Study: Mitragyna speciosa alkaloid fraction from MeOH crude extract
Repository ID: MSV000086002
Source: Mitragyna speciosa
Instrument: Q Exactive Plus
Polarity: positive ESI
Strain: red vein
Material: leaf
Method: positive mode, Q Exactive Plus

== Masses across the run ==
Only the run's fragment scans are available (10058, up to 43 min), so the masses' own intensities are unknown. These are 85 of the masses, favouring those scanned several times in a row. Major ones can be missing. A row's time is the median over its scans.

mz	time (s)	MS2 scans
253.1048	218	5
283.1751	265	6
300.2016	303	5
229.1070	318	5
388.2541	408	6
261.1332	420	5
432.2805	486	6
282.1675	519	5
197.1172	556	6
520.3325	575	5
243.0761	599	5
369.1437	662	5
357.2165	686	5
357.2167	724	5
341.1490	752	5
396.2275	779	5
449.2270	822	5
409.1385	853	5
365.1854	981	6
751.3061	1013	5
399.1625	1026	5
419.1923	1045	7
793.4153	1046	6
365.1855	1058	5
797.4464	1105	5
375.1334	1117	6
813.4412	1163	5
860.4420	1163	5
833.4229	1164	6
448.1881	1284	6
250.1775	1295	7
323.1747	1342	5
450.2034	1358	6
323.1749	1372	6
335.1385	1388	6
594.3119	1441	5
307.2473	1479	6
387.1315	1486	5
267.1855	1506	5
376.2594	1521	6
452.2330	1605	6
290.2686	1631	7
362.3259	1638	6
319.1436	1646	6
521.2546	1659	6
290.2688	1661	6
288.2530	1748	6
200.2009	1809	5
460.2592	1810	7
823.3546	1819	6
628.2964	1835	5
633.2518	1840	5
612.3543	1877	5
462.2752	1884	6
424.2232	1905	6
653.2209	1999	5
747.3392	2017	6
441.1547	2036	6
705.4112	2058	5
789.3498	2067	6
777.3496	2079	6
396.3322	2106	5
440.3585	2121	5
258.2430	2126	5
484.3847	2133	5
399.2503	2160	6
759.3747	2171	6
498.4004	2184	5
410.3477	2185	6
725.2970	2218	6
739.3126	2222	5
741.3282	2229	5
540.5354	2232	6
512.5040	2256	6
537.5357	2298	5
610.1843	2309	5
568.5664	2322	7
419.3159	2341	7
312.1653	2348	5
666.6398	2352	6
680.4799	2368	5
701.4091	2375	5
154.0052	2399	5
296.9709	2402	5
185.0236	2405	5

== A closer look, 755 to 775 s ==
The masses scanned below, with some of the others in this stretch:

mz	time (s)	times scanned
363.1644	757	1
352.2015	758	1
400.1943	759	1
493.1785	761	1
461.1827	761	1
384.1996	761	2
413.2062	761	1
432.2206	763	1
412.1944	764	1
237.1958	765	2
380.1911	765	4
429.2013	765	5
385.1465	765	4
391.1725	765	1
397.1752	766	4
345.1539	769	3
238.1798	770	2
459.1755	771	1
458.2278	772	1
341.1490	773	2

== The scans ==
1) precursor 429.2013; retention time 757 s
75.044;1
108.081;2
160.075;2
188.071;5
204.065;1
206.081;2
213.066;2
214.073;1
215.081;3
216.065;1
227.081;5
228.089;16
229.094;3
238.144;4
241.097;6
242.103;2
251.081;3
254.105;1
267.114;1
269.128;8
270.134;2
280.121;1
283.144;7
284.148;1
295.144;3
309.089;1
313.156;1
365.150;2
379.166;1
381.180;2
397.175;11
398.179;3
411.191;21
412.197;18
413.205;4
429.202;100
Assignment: Ion C23H29N2O6+, likely [M+H]+ of C23H28N2O6; structure open. Estimated probability 0.96.
Fragment ions: 75.044 C3H7O2+ | 108.081 C7H10N+ | 160.075 C10H10NO+ | 188.071 C11H10NO2+ | 204.065 C11H10NO3+ | 206.081 C11H12NO3+ | 213.066 C12H9N2O2+ | 215.081 C12H11N2O2+ | 216.065 C12H10NO3+ | 227.081 C13H11N2O2+ | 228.089 C13H12N2O2+• | 238.144 C13H20NO3+ | 241.097 C14H13N2O2+ | 251.081 C15H11N2O2+ | 267.114 C16H15N2O2+ | 269.128 C16H17N2O2+ | 283.144 C17H19N2O2+ | 295.144 C18H19N2O2+ | 313.156 C18H21N2O3+ | 365.150 C21H21N2O4+ | 379.166 C22H23N2O4+ | 381.180 C22H25N2O4+ | 397.175 C22H25N2O5+ | 411.191 C23H27N2O5+ | 412.197 C23H28N2O5+• | 429.202 C23H29N2O6+ precursor

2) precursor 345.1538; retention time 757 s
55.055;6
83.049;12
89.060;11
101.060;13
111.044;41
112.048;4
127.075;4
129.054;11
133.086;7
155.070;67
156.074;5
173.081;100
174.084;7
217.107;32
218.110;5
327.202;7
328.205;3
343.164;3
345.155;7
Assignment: Ion formula C16H25O8+; adduct and structure open. Estimated probability 0.92.
Fragment ions: 55.055 C4H7+ | 83.049 C5H7O+ | 89.060 C4H9O2+ | 101.060 C5H9O2+ | 111.044 C6H7O2+ | 127.075 C7H11O2+ | 129.054 C6H9O3+ | 133.086 C6H13O3+ | 155.070 C8H11O3+ | 173.081 C8H13O4+ | 217.107 C10H17O5+ | 345.155 C16H25O8+ precursor

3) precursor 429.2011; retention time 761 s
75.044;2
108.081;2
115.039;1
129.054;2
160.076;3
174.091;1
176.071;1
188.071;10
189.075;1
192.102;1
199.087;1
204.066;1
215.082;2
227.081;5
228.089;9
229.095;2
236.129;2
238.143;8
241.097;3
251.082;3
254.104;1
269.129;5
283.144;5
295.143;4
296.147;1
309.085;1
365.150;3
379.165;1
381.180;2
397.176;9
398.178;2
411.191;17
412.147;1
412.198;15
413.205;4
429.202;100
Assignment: Ion C23H29N2O6+, likely [M+H]+ of C23H28N2O6; structure open. Estimated probability 0.96.
Fragment ions: 75.044 C3H7O2+ | 108.081 C7H10N+ | 115.039 C5H7O3+ | 129.054 C6H9O3+ | 160.076 C10H10NO+ | 174.091 C11H12NO+ | 176.071 C10H10NO2+ | 188.071 C11H10NO2+ | 192.102 C11H14NO2+ | 199.087 C12H11N2O+ | 204.066 C11H10NO3+ | 215.082 C12H11N2O2+ | 227.081 C13H11N2O2+ | 228.089 C13H12N2O2+• | 236.129 C13H18NO3+ | 238.143 C13H20NO3+ | 241.097 C14H13N2O2+ | 251.082 C15H11N2O2+ | 269.129 C16H17N2O2+ | 283.144 C17H19N2O2+ | 295.143 C18H19N2O2+ | 365.150 C21H21N2O4+ | 379.165 C22H23N2O4+ | 381.180 C22H25N2O4+ | 397.176 C22H25N2O5+ | 411.191 C23H27N2O5+ | 412.198 C23H28N2O5+• | 429.202 C23H29N2O6+ precursor

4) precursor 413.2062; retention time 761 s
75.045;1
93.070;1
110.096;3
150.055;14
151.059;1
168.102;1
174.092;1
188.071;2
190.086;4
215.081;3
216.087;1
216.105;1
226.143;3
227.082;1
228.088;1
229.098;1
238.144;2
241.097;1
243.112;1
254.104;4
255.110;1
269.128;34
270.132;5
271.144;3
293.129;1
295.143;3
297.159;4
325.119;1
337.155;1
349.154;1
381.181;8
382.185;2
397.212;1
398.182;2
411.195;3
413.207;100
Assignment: Ion C23H29N2O5+, likely [M+H]+ of C23H28N2O5; structure open. Estimated probability 0.98.
Fragment ions: 110.096 C7H12N+ | 150.055 C8H8NO2+ | 174.092 C11H12NO+ | 188.071 C11H10NO2+ | 190.086 C11H12NO2+ | 215.081 C12H11N2O2+ | 226.143 C12H20NO3+ | 238.144 C13H20NO3+ | 243.112 C14H15N2O2+ | 254.104 C15H14N2O2+• | 269.128 C16H17N2O2+ | 271.144 C16H19N2O2+ | 295.143 C18H19N2O2+ | 297.159 C18H21N2O2+ | 381.181 C22H25N2O4+ | 413.207 C23H29N2O5+ precursor

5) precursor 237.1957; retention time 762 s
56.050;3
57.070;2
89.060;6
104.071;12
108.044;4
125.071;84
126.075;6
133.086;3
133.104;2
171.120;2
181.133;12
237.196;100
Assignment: Ion C14H25N2O+, likely [M+H]+ of C14H24N2O; structure open. Estimated probability 0.95.
Fragment ions: 108.044 C6H6NO+ | 125.071 C6H9N2O+ | 181.133 C10H17N2O+ | 237.196 C14H25N2O+ precursor

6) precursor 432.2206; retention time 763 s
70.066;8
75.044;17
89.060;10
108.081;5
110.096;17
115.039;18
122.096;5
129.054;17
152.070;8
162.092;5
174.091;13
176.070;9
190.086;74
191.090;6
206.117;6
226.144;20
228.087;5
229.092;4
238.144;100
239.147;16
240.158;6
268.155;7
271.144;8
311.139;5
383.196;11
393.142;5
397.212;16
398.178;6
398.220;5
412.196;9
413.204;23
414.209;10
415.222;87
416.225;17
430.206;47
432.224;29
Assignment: Small ions: 122.096 C8H12N+, 115.039 C5H7O3+, 110.096 C7H12N+, 108.081 C7H10N+, 89.060 C4H9O2+, 75.044 C3H7O2+, 70.066 C4H8N+. Ranked ion formulas (unconfirmed): C20H34NO9+ 0.48.

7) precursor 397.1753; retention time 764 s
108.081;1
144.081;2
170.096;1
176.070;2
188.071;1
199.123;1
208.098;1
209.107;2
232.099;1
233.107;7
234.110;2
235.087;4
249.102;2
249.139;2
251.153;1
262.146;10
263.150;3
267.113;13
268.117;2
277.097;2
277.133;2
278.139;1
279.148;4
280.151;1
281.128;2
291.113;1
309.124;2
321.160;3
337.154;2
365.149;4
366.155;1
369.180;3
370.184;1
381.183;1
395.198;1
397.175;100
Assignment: Ion C22H25N2O5+, likely [M+H]+ of C22H24N2O5; structure open. Estimated probability 0.80.
Fragment ions: 108.081 C7H10N+ | 144.081 C10H10N+ | 170.096 C12H12N+ | 176.070 C10H10NO2+ | 188.071 C11H10NO2+ | 199.123 C13H15N2+ | 209.107 C14H13N2+ | 233.107 C16H13N2+ | 235.087 C15H11N2O+ | 249.102 C16H13N2O+ | 249.139 C17H17N2+ | 251.153 C17H19N2+ | 262.146 C18H18N2+• | 267.113 C16H15N2O2+ | 277.097 C17H13N2O2+ | 277.133 C18H17N2O+ | 278.139 C15H20NO4+ | 279.148 C18H19N2O+ | 281.128 C17H17N2O2+ | 291.113 C18H15N2O2+ | 309.124 C18H17N2O3+ | 321.160 C20H21N2O2+ | 337.154 C20H21N2O3+ | 365.149 C21H21N2O4+ | 369.180 C21H25N2O4+ | 397.175 C22H25N2O5+ precursor

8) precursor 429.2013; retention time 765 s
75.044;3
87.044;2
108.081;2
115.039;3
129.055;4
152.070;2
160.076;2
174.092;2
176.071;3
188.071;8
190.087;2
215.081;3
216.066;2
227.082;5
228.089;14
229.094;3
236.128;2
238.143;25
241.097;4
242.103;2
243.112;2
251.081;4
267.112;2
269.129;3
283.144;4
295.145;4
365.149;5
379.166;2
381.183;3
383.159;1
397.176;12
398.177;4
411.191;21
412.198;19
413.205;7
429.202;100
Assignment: Ion C23H29N2O6+, likely [M+H]+ of C23H28N2O6; structure open. Estimated probability 0.96.
Fragment ions: 75.044 C3H7O2+ | 87.044 C4H7O2+ | 108.081 C7H10N+ | 115.039 C5H7O3+ | 129.055 C6H9O3+ | 152.070 C8H10NO2+ | 160.076 C10H10NO+ | 174.092 C11H12NO+ | 176.071 C10H10NO2+ | 188.071 C11H10NO2+ | 190.087 C11H12NO2+ | 215.081 C12H11N2O2+ | 216.066 C12H10NO3+ | 227.082 C13H11N2O2+ | 228.089 C13H12N2O2+• | 236.128 C13H18NO3+ | 238.143 C13H20NO3+ | 241.097 C14H13N2O2+ | 243.112 C14H15N2O2+ | 251.081 C15H11N2O2+ | 267.112 C16H15N2O2+ | 269.129 C16H17N2O2+ | 283.144 C17H19N2O2+ | 295.145 C18H19N2O2+ | 365.149 C21H21N2O4+ | 379.166 C22H23N2O4+ | 381.183 C22H25N2O4+ | 383.159 C21H23N2O5+ | 397.176 C22H25N2O5+ | 411.191 C23H27N2O5+ | 412.198 C23H28N2O5+• | 429.202 C23H29N2O6+ precursor

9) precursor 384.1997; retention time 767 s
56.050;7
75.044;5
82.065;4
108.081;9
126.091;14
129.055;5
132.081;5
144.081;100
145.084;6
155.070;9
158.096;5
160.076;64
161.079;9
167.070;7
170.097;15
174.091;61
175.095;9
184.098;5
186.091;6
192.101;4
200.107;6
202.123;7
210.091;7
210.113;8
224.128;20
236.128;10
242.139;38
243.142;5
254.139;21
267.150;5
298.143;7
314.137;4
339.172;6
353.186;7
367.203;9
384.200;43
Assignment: Ion C22H27N2O4+, likely [M+H]+ of C22H26N2O4; structure open. What was isolated is the M+1 isotope of that ion. Estimated probability 0.81.

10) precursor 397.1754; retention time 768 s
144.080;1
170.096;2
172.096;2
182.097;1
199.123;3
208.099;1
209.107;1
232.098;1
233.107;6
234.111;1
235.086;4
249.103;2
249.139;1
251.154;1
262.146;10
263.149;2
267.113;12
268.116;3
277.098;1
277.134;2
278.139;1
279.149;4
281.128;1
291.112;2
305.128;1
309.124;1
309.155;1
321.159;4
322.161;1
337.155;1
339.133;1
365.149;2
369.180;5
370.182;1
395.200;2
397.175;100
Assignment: Ion C22H25N2O5+, likely [M+H]+ of C22H24N2O5; structure open. Estimated probability 0.79.
Fragment ions: 144.080 C10H10N+ | 170.096 C12H12N+ | 172.096 C8H14NO3+ | 182.097 C13H12N+ | 199.123 C13H15N2+ | 209.107 C14H13N2+ | 232.098 C13H14NO3+ | 233.107 C16H13N2+ | 235.086 C15H11N2O+ | 249.103 C16H13N2O+ | 249.139 C17H17N2+ | 251.154 C17H19N2+ | 262.146 C18H18N2+• | 267.113 C16H15N2O2+ | 277.098 C17H13N2O2+ | 277.134 C18H17N2O+ | 278.139 C15H20NO4+ | 279.149 C18H19N2O+ | 281.128 C17H17N2O2+ | 291.112 C18H15N2O2+ | 305.128 C19H17N2O2+ | 309.124 C18H17N2O3+ | 321.159 C20H21N2O2+ | 337.155 C20H21N2O3+ | 339.133 C19H19N2O4+ | 365.149 C21H21N2O4+ | 369.180 C21H25N2O4+ | 397.175 C22H25N2O5+ precursor

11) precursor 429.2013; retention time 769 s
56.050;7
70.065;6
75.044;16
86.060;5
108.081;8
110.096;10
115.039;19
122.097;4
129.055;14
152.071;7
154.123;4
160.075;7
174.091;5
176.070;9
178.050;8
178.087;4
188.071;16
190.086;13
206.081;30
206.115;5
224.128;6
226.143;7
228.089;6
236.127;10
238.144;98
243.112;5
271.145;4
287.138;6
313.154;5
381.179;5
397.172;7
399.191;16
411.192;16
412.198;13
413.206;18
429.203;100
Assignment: Ion C23H29N2O6+, likely [M+H]+ of C23H28N2O6; structure open. Estimated probability 0.85.
Fragment ions: 56.050 C3H6N+ | 70.065 C4H8N+ | 75.044 C3H7O2+ | 86.060 C4H8NO+ | 108.081 C7H10N+ | 110.096 C7H12N+ | 115.039 C5H7O3+ | 122.097 C8H12N+ | 129.055 C6H9O3+ | 152.071 C8H10NO2+ | 154.123 C9H16NO+ | 160.075 C10H10NO+ | 174.091 C11H12NO+ | 176.070 C10H10NO2+ | 178.050 C9H8NO3+ | 178.087 C10H12NO2+ | 188.071 C11H10NO2+ | 190.086 C11H12NO2+ | 206.081 C11H12NO3+ | 224.128 C12H18NO3+ | 226.143 C12H20NO3+ | 236.127 C13H18NO3+ | 238.144 C13H20NO3+ | 243.112 C14H15N2O2+ | 287.138 C16H19N2O3+ | 313.154 C18H21N2O3+ | 381.179 C22H25N2O4+ | 399.191 C22H27N2O5+ | 411.192 C23H27N2O5+ | 412.198 C23H28N2O5+• | 429.203 C23H29N2O6+ precursor

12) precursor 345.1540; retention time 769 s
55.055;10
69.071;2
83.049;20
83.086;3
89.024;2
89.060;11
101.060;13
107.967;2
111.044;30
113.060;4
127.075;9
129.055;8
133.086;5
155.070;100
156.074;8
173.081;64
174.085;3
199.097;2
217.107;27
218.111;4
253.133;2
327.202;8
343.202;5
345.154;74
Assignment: Ion formula C16H25O8+; adduct and structure open. Estimated probability 0.92.
Fragment ions: 55.055 C4H7+ | 83.049 C5H7O+ | 89.060 C4H9O2+ | 101.060 C5H9O2+ | 111.044 C6H7O2+ | 127.075 C7H11O2+ | 129.055 C6H9O3+ | 133.086 C6H13O3+ | 155.070 C8H11O3+ | 173.081 C8H13O4+ | 217.107 C10H17O5+ | 345.154 C16H25O8+ precursor

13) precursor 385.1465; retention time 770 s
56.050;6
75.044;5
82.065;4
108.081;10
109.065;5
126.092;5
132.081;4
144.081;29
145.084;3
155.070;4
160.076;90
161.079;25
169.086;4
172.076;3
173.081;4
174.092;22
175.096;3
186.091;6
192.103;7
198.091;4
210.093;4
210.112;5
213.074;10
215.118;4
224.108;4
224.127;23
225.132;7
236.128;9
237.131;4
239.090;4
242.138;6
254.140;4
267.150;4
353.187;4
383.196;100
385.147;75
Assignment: Ion formula C16H26NaO9+; adduct and structure open. This ion alone may not settle the call. Much of the strong signal is not assigned to this ion.

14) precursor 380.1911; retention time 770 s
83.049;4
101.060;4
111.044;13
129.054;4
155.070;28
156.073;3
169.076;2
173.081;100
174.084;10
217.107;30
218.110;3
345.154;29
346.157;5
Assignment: Likely O=C(O)CCCCC(=O)OCCOCCOC(=O)CCCCC(=O)O (C16H26O9, [M+NH4]+). Estimated probability 0.78. Likely class: Carboxylic acids and derivatives.
Fragment ions: 101.060 C5H9O2+ (piece *CCCCC(=O)O) | 111.044 C6H7O2+ | 155.070 C8H11O3+ | 173.081 C8H13O4+ (piece *CCOC(=O)CCCCC(=O)O) | 217.107 C10H17O5+ (piece *CCOCCOC(=O)CCCCC(=O)O) | 345.154 C16H25O8+
Ranked candidates for C16H26O9 [M+NH4]+: O=C(O)CCCCC(=O)OCCOCCOC(=O)CCCCC(=O)O (78%) | not listed (22%)

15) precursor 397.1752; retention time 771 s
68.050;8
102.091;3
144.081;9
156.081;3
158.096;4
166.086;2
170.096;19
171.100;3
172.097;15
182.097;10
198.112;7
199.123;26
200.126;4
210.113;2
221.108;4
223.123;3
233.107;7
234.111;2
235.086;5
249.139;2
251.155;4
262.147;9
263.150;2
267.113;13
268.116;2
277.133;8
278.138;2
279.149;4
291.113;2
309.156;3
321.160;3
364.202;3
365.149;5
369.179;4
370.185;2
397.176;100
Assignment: Ion C22H25N2O5+, likely [M+H]+ of C22H24N2O5; structure open. Estimated probability 0.81.
Fragment ions: 68.050 C4H6N+ | 102.091 C5H12NO+ | 144.081 C10H10N+ | 156.081 C11H10N+ | 158.096 C11H12N+ | 166.086 C9H12NO2+ | 170.096 C12H12N+ | 172.097 C8H14NO3+ | 182.097 C13H12N+ | 198.112 C10H16NO3+ | 199.123 C13H15N2+ | 210.113 C11H16NO3+ | 221.108 C15H13N2+ | 223.123 C15H15N2+ | 233.107 C16H13N2+ | 235.086 C15H11N2O+ | 249.139 C17H17N2+ | 251.155 C17H19N2+ | 262.147 C18H18N2+• | 267.113 C16H15N2O2+ | 277.133 C18H17N2O+ | 279.149 C18H19N2O+ | 291.113 C18H15N2O2+ | 321.160 C20H21N2O2+ | 365.149 C21H21N2O4+ | 369.179 C21H25N2O4+ | 397.176 C22H25N2O5+ precursor

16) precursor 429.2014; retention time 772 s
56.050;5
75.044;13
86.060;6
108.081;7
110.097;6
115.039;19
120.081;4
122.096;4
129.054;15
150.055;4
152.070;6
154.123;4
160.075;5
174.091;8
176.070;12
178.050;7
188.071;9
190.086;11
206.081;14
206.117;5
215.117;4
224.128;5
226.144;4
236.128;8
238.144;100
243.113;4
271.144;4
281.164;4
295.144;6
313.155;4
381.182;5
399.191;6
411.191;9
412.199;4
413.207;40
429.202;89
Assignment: Ion C23H29N2O6+, likely [M+H]+ of C23H28N2O6; structure open. Estimated probability 0.85.
Fragment ions: 56.050 C3H6N+ | 75.044 C3H7O2+ | 86.060 C4H8NO+ | 108.081 C7H10N+ | 110.097 C7H12N+ | 115.039 C5H7O3+ | 120.081 C8H10N+ | 122.096 C8H12N+ | 129.054 C6H9O3+ | 152.070 C8H10NO2+ | 154.123 C9H16NO+ | 160.075 C10H10NO+ | 174.091 C11H12NO+ | 176.070 C10H10NO2+ | 178.050 C9H8NO3+ | 188.071 C11H10NO2+ | 190.086 C11H12NO2+ | 206.081 C11H12NO3+ | 206.117 C12H16NO2+ | 215.117 C13H15N2O+ | 224.128 C12H18NO3+ | 226.144 C12H20NO3+ | 236.128 C13H18NO3+ | 238.144 C13H20NO3+ | 281.164 C18H21N2O+ | 295.144 C18H19N2O2+ | 313.155 C18H21N2O3+ | 381.182 C22H25N2O4+ | 399.191 C22H27N2O5+ | 411.191 C23H27N2O5+ | 429.202 C23H29N2O6+ precursor

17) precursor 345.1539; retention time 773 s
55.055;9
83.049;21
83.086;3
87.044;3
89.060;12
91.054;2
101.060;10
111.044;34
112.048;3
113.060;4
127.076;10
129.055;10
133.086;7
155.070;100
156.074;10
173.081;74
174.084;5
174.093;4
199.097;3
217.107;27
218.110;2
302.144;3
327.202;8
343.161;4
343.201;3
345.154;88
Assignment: Comes out with scan 14, and the two masses fit one molecule, C16H26O9, as [M+NH4]+ there and [M+H-H2O]+ here. The ion is then C16H25O8+.
Fragment ions: 55.055 C4H7+ | 83.049 C5H7O+ | 89.060 C4H9O2+ | 101.060 C5H9O2+ | 111.044 C6H7O2+ | 127.076 C7H11O2+ | 129.055 C6H9O3+ | 133.086 C6H13O3+ | 155.070 C8H11O3+ | 173.081 C8H13O4+ | 217.107 C10H17O5+ | 345.154 C16H25O8+ precursor

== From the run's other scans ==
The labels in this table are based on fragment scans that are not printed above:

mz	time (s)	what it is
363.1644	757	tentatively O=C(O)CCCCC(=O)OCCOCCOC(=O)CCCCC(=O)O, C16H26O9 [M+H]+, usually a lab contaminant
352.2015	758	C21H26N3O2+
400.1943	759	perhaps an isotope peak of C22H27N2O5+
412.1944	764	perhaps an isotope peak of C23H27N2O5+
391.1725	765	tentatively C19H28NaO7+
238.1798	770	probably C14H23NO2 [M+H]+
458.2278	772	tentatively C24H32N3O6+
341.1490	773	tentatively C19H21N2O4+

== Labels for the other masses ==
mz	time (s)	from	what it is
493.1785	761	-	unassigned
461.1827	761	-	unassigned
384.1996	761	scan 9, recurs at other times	perhaps an isotope peak of C22H27N2O4+ (perhaps background, or a peak's tail)
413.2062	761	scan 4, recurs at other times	probably C23H28N2O5 [M+H]+ (perhaps background, or a peak's tail)
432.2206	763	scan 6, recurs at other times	unassigned (perhaps background, or a peak's tail)
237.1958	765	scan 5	probably C14H24N2O [M+H]+
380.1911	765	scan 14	likely O=C(O)CCCCC(=O)OCCOCCOC(=O)CCCCC(=O)O, C16H26O9 [M+NH4]+, usually a lab contaminant
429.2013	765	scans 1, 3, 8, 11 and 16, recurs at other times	probably C23H28N2O6 [M+H]+ (perhaps background, or a peak's tail)
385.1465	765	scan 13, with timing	probably [M+Na]+ of the molecule that gives 380.1911 (likely O=C(O)CCCCC(=O)OCCOCCOC(=O)CCCCC(=O)O), usually a lab contaminant
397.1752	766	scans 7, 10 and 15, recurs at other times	probably C22H24N2O5 [M+H]+ (perhaps background, or a peak's tail)
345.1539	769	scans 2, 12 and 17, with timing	probably [M+H-H2O]+ of the molecule that gives 380.1911 (likely O=C(O)CCCCC(=O)OCCOCCOC(=O)CCCCC(=O)O), usually a lab contaminant
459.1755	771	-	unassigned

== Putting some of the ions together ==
- At 765 s, 3 masses probably come from one molecule, likely O=C(O)CCCCC(=O)OCCOCCOC(=O)CCCCC(=O)O (C16H26O9), usually a lab contaminant: 380.1911 [M+NH4]+, 385.1465 [M+Na]+ and 345.1539 [M+H-H2O]+.